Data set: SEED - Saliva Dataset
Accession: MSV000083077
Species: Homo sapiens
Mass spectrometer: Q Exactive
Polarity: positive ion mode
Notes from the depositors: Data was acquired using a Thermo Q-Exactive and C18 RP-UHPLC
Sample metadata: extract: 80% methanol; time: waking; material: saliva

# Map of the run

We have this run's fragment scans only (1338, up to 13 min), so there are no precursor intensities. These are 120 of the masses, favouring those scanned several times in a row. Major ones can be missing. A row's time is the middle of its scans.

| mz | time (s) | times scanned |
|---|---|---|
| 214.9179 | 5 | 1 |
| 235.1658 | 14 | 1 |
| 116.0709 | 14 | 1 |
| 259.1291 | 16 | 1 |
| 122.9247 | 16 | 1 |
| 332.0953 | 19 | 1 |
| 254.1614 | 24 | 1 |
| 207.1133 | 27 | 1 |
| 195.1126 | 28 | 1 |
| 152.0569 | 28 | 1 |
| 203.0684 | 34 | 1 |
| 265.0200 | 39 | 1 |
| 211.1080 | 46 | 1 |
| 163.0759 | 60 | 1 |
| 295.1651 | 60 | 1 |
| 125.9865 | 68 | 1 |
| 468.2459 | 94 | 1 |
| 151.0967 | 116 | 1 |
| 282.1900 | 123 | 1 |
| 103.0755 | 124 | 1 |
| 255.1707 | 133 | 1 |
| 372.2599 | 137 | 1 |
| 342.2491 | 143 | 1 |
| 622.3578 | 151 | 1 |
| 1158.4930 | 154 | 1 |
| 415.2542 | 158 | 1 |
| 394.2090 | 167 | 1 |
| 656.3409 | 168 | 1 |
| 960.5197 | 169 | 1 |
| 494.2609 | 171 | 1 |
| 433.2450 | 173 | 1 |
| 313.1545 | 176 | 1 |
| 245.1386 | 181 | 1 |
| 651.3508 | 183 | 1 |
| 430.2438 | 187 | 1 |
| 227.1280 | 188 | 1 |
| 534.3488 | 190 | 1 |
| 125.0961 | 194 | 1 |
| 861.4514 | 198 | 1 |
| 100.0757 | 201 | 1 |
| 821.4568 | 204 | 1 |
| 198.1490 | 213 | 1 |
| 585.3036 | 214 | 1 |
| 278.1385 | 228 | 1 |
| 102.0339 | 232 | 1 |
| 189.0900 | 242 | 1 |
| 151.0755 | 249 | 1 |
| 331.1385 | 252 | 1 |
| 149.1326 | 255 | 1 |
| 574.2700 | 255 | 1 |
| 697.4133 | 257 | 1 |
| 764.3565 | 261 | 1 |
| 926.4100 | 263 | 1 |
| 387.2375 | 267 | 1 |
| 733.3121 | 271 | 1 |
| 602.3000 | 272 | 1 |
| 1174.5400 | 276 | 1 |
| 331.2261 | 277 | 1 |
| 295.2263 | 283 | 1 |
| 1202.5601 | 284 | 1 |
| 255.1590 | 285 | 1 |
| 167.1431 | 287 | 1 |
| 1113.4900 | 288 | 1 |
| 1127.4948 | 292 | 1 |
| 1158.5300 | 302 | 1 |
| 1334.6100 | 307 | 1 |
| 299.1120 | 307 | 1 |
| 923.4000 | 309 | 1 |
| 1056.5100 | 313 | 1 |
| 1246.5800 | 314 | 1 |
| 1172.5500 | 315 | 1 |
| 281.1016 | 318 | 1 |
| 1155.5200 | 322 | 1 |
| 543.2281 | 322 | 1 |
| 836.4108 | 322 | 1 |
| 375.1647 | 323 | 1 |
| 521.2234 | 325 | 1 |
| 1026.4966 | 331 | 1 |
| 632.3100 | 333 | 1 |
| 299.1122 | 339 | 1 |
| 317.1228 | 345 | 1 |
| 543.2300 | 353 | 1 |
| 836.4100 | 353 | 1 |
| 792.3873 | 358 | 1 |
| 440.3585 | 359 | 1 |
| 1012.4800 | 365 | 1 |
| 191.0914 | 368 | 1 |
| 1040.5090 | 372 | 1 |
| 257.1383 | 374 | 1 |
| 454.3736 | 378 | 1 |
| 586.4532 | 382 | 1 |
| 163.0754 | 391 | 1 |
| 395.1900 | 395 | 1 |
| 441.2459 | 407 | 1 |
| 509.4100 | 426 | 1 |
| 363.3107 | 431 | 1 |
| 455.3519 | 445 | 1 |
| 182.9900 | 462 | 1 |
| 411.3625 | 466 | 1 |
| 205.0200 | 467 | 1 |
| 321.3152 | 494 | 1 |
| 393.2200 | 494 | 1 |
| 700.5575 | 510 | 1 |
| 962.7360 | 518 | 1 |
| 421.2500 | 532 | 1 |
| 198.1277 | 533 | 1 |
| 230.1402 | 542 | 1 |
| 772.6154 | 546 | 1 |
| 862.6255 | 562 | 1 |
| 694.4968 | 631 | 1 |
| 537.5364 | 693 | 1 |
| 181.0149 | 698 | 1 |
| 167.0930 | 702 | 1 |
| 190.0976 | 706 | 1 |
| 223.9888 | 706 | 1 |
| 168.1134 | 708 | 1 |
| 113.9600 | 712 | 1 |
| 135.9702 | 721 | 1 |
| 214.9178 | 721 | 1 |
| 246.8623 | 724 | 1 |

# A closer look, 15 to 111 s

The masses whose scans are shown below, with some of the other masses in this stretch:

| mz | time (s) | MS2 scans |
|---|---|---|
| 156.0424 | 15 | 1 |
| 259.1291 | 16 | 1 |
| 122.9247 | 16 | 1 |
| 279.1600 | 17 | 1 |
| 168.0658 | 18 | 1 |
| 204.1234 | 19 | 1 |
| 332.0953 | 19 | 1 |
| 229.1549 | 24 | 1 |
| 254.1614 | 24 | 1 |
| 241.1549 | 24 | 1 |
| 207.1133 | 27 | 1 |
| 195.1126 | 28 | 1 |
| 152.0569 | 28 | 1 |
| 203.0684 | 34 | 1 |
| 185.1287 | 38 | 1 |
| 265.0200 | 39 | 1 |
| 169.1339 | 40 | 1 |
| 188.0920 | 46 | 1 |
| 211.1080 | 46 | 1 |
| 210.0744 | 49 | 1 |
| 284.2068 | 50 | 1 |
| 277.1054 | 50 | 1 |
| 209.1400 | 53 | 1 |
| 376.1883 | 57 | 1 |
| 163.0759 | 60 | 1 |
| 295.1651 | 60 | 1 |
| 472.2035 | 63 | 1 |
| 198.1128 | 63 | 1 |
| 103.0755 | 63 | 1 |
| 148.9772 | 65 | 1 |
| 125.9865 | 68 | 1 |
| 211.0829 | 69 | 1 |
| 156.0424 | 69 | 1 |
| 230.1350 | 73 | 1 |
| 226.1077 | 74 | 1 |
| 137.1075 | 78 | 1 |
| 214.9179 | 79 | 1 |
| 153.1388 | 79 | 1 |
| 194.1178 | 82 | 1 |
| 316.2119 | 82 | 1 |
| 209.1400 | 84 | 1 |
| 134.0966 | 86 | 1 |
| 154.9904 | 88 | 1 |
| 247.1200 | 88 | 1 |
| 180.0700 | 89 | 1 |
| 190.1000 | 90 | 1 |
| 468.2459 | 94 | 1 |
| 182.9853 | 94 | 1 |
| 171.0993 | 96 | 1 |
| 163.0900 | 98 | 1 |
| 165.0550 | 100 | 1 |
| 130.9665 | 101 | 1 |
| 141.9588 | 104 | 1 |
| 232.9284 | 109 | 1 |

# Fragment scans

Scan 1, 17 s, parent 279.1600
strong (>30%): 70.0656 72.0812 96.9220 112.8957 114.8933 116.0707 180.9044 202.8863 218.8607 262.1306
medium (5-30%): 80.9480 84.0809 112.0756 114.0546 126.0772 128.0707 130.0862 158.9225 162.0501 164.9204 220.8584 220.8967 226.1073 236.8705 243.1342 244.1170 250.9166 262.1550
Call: Small ions: 130.0862 C6H12NO2+, 128.0707 C6H10NO2+, 116.0707 C5H10NO2+, 112.0756 C6H10NO+, 84.0809 C5H10N+, 72.0812 C4H10N+, 70.0656 C4H8N+.

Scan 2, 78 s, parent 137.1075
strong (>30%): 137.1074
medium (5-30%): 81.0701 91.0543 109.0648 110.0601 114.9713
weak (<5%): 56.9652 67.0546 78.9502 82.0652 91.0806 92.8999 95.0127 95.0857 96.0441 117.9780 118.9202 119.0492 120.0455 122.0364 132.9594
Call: Best ion formula, uncertain: C8H13N2+.

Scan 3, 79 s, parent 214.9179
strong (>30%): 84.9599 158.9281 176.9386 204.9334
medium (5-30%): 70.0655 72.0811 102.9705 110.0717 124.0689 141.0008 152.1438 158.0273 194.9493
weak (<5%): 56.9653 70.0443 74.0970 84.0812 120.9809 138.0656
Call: Reads as inorganic or metal-containing ion. (p = 0.80)

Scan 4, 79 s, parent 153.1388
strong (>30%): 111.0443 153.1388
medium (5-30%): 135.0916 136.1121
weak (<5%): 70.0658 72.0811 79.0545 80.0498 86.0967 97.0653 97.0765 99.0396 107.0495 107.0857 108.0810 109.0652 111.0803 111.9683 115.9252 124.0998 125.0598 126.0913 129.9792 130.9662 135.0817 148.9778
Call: Composition C9H17N2+; not identified further.

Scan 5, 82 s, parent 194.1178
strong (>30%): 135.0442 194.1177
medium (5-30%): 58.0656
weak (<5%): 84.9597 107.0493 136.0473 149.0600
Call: Tentatively (4-carboxyphenyl)methyl-trimethylazanium, C[N+](C)(C)Cc1ccc(C(=O)O)cc1 (C11H16NO2, [M]+). (p = 0.58).
Annotated peaks: 58.0656 = C3H8N+ | 107.0493 = C7H7O+ (C4H9NO lost) | 135.0442 = C8H7O2+ (C3H9N lost) | 194.1177 = precursor
Ranked candidates for C11H16NO2 [M]+: 58% (4-carboxyphenyl)methyl-trimethylazanium, C[N+](C)(C)Cc1ccc(C(=O)O)cc1 | 6% (3-carboxyphenyl)methyl-trimethylazanium, C[N+](C)(C)Cc1cccc(C(=O)O)c1 | 36% something else

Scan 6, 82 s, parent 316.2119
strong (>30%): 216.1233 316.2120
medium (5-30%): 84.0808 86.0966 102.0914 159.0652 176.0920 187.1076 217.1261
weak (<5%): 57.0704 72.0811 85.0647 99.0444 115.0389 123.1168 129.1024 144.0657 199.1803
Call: Tentatively COC(=O)CCC(=O)OCCN1C(C)(C)CC(O)CC1(C)C (C16H29NO5, [M+H]+). (p = 0.64).
Annotated peaks: 84.0808 = C5H10N+ | 86.0966 = C5H12N+ | 102.0914 = C5H12NO+ | 159.0652 = C7H11O4+ | 176.0920 = C7H14NO4+ | 216.1233 = C10H18NO4+ | 316.2120 = precursor
Ranked candidates for C16H29NO5 [M+H]+: 64% COC(=O)CCC(=O)OCCN1C(C)(C)CC(O)CC1(C)C | 6% C=C(CC(=O)OC)OOCCN1C(C)(C)CC(O)CC1(C)C | 3% COC(=O)CCC(=O)OCCN1C(C)(C)CCC(O)C1(C)C | 27% something else

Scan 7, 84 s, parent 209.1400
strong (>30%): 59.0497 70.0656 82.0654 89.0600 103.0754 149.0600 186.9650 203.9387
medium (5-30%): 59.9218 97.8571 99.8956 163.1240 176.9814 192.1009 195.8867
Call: Small ions: 103.0754 C5H11O2+, 89.0600 C4H9O2+, 82.0654 C5H8N+, 70.0656 C4H8N+, 59.0497 C3H7O+.

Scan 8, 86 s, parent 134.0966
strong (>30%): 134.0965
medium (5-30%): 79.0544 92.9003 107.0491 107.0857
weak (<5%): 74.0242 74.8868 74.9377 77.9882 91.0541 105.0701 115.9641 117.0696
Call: Composition C9H12N+; not identified further.

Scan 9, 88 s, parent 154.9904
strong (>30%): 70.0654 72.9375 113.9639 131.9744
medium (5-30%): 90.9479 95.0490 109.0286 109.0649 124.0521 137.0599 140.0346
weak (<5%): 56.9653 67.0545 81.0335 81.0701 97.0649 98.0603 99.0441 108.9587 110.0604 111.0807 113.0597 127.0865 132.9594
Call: Probably not a sample metabolite as such: iron adduct ion, FeC4H7N2O+. (p = 0.95)

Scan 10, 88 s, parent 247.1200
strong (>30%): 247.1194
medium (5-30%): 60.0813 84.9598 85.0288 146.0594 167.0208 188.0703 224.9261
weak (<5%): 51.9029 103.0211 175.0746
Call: Best ion formula, uncertain: C12H15N4O2+. A better scan would help confirm this. (p = 0.78).
Annotated peaks: 60.0813 = C3H10N+ | 85.0288 = C4H5O2+ | 146.0594 = C9H8NO+ | 175.0746 = C9H9N3O+• | 188.0703 = C11H10NO2+ (CH5N3 lost) | 247.1194 = precursor

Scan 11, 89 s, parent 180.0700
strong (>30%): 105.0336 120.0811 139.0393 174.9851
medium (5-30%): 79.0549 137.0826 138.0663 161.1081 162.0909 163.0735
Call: Small ions: 120.0811 C8H10N+.

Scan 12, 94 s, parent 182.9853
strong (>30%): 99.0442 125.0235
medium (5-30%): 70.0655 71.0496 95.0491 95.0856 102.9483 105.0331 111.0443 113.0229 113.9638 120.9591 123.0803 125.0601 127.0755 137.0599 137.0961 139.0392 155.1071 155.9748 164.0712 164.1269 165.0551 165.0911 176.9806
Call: Reads as inorganic or metal-containing ion. A better scan would help confirm this. (p = 0.78)

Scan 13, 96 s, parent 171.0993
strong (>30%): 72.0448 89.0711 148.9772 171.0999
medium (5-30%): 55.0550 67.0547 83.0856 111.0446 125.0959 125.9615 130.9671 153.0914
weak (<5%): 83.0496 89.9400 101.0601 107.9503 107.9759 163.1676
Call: Best ion formula, uncertain: C7H16NaO3+. Another ion of the same compound would help confirm this.

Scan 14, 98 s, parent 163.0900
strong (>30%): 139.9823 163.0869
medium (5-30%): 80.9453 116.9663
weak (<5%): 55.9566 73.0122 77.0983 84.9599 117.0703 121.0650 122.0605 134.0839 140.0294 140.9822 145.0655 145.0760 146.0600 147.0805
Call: Unassigned.

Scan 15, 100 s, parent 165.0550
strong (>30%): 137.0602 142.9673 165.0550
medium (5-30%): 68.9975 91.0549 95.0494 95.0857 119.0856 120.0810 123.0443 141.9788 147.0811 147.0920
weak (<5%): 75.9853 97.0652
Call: Mass differences fit CO to 137.0602, C2H2O to 123.0443, C2H2O3 to 91.0549. Small ions: 137.0602 C8H9O2+, 123.0443 C7H7O2+, 95.0494 C6H7O+, 91.0549 C7H7+.

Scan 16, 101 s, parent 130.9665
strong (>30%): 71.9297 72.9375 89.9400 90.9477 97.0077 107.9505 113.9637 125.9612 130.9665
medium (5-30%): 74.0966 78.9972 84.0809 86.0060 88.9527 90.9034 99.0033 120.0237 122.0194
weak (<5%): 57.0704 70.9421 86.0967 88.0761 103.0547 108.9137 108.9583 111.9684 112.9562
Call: Probably not a sample metabolite as such: iron adduct ion, FeC2H5NO2+. (p = 0.97)

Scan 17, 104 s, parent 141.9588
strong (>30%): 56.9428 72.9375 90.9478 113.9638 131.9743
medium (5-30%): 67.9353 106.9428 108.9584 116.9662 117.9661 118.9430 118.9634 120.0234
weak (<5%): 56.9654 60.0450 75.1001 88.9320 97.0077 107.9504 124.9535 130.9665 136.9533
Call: Reads as inorganic or metal-containing ion. (p = 0.80)

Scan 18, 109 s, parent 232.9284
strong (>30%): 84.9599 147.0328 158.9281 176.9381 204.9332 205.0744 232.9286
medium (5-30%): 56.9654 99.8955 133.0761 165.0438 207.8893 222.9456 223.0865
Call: Reads as inorganic or metal-containing ion. (p = 0.80)

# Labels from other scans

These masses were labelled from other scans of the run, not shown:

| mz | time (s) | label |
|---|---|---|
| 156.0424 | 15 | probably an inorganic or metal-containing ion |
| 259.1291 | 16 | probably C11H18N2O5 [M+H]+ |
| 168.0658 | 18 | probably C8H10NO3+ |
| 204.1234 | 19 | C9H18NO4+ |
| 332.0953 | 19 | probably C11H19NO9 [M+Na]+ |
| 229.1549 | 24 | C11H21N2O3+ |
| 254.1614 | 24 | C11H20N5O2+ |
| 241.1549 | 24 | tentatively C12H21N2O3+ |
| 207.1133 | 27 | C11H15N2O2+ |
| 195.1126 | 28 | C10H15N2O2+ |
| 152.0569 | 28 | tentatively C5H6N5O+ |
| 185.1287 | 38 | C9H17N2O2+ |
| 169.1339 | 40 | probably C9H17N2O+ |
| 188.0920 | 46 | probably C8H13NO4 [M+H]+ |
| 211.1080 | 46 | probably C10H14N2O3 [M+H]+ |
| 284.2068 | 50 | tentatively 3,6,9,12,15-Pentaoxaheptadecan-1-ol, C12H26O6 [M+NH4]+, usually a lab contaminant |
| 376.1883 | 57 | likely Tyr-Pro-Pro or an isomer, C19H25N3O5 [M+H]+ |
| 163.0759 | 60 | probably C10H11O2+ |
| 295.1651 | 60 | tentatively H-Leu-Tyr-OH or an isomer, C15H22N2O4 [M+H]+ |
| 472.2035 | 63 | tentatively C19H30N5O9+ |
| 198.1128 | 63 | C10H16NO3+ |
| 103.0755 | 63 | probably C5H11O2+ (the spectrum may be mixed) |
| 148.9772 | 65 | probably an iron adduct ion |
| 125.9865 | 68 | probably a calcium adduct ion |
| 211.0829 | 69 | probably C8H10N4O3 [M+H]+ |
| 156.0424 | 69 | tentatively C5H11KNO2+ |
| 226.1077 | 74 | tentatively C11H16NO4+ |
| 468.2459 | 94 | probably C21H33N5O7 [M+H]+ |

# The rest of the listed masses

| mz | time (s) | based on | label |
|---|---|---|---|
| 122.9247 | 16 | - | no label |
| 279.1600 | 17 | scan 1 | no label |
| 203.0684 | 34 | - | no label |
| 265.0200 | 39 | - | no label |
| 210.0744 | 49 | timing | probably [M+Na]+ of the molecule that gives 188.0920 (C8H13NO4) |
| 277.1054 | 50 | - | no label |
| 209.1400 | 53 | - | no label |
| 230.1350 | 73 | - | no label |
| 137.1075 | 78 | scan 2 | tentatively C8H13N2+ |
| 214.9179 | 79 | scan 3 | probably an inorganic or metal-containing ion |
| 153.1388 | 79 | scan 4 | probably C9H17N2+ |
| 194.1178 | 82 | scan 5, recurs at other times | tentatively (4-carboxyphenyl)methyl-trimethylazanium, C11H16NO2 [M]+, usually a lab contaminant (perhaps background, or a peak's tail) |
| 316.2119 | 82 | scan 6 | tentatively COC(=O)CCC(=O)OCCN1C(C)(C)CC(O)CC1(C)C, C16H29NO5 [M+H]+, usually a lab contaminant |
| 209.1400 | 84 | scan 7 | no label |
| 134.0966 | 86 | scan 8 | probably C9H12N+ |
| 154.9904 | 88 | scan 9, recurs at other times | probably an iron adduct ion (perhaps background, or a peak's tail) |
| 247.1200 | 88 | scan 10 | tentatively C12H15N4O2+ |
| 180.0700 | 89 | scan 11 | no label |
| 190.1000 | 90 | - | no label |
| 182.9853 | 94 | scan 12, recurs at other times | probably an inorganic or metal-containing ion (perhaps background, or a peak's tail) |
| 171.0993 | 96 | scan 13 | tentatively C7H16NaO3+ |
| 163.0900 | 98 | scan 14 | no label |
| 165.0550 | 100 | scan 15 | no label |
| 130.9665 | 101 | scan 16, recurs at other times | probably an iron adduct ion (perhaps background, or a peak's tail) |
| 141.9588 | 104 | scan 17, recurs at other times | probably an inorganic or metal-containing ion (perhaps background, or a peak's tail) |
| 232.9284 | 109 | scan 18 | probably an inorganic or metal-containing ion |

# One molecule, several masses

- At 46 s, 2 masses probably come from one molecule, C8H13NO4: 188.0920 [M+H]+ and 210.0744 [M+Na]+.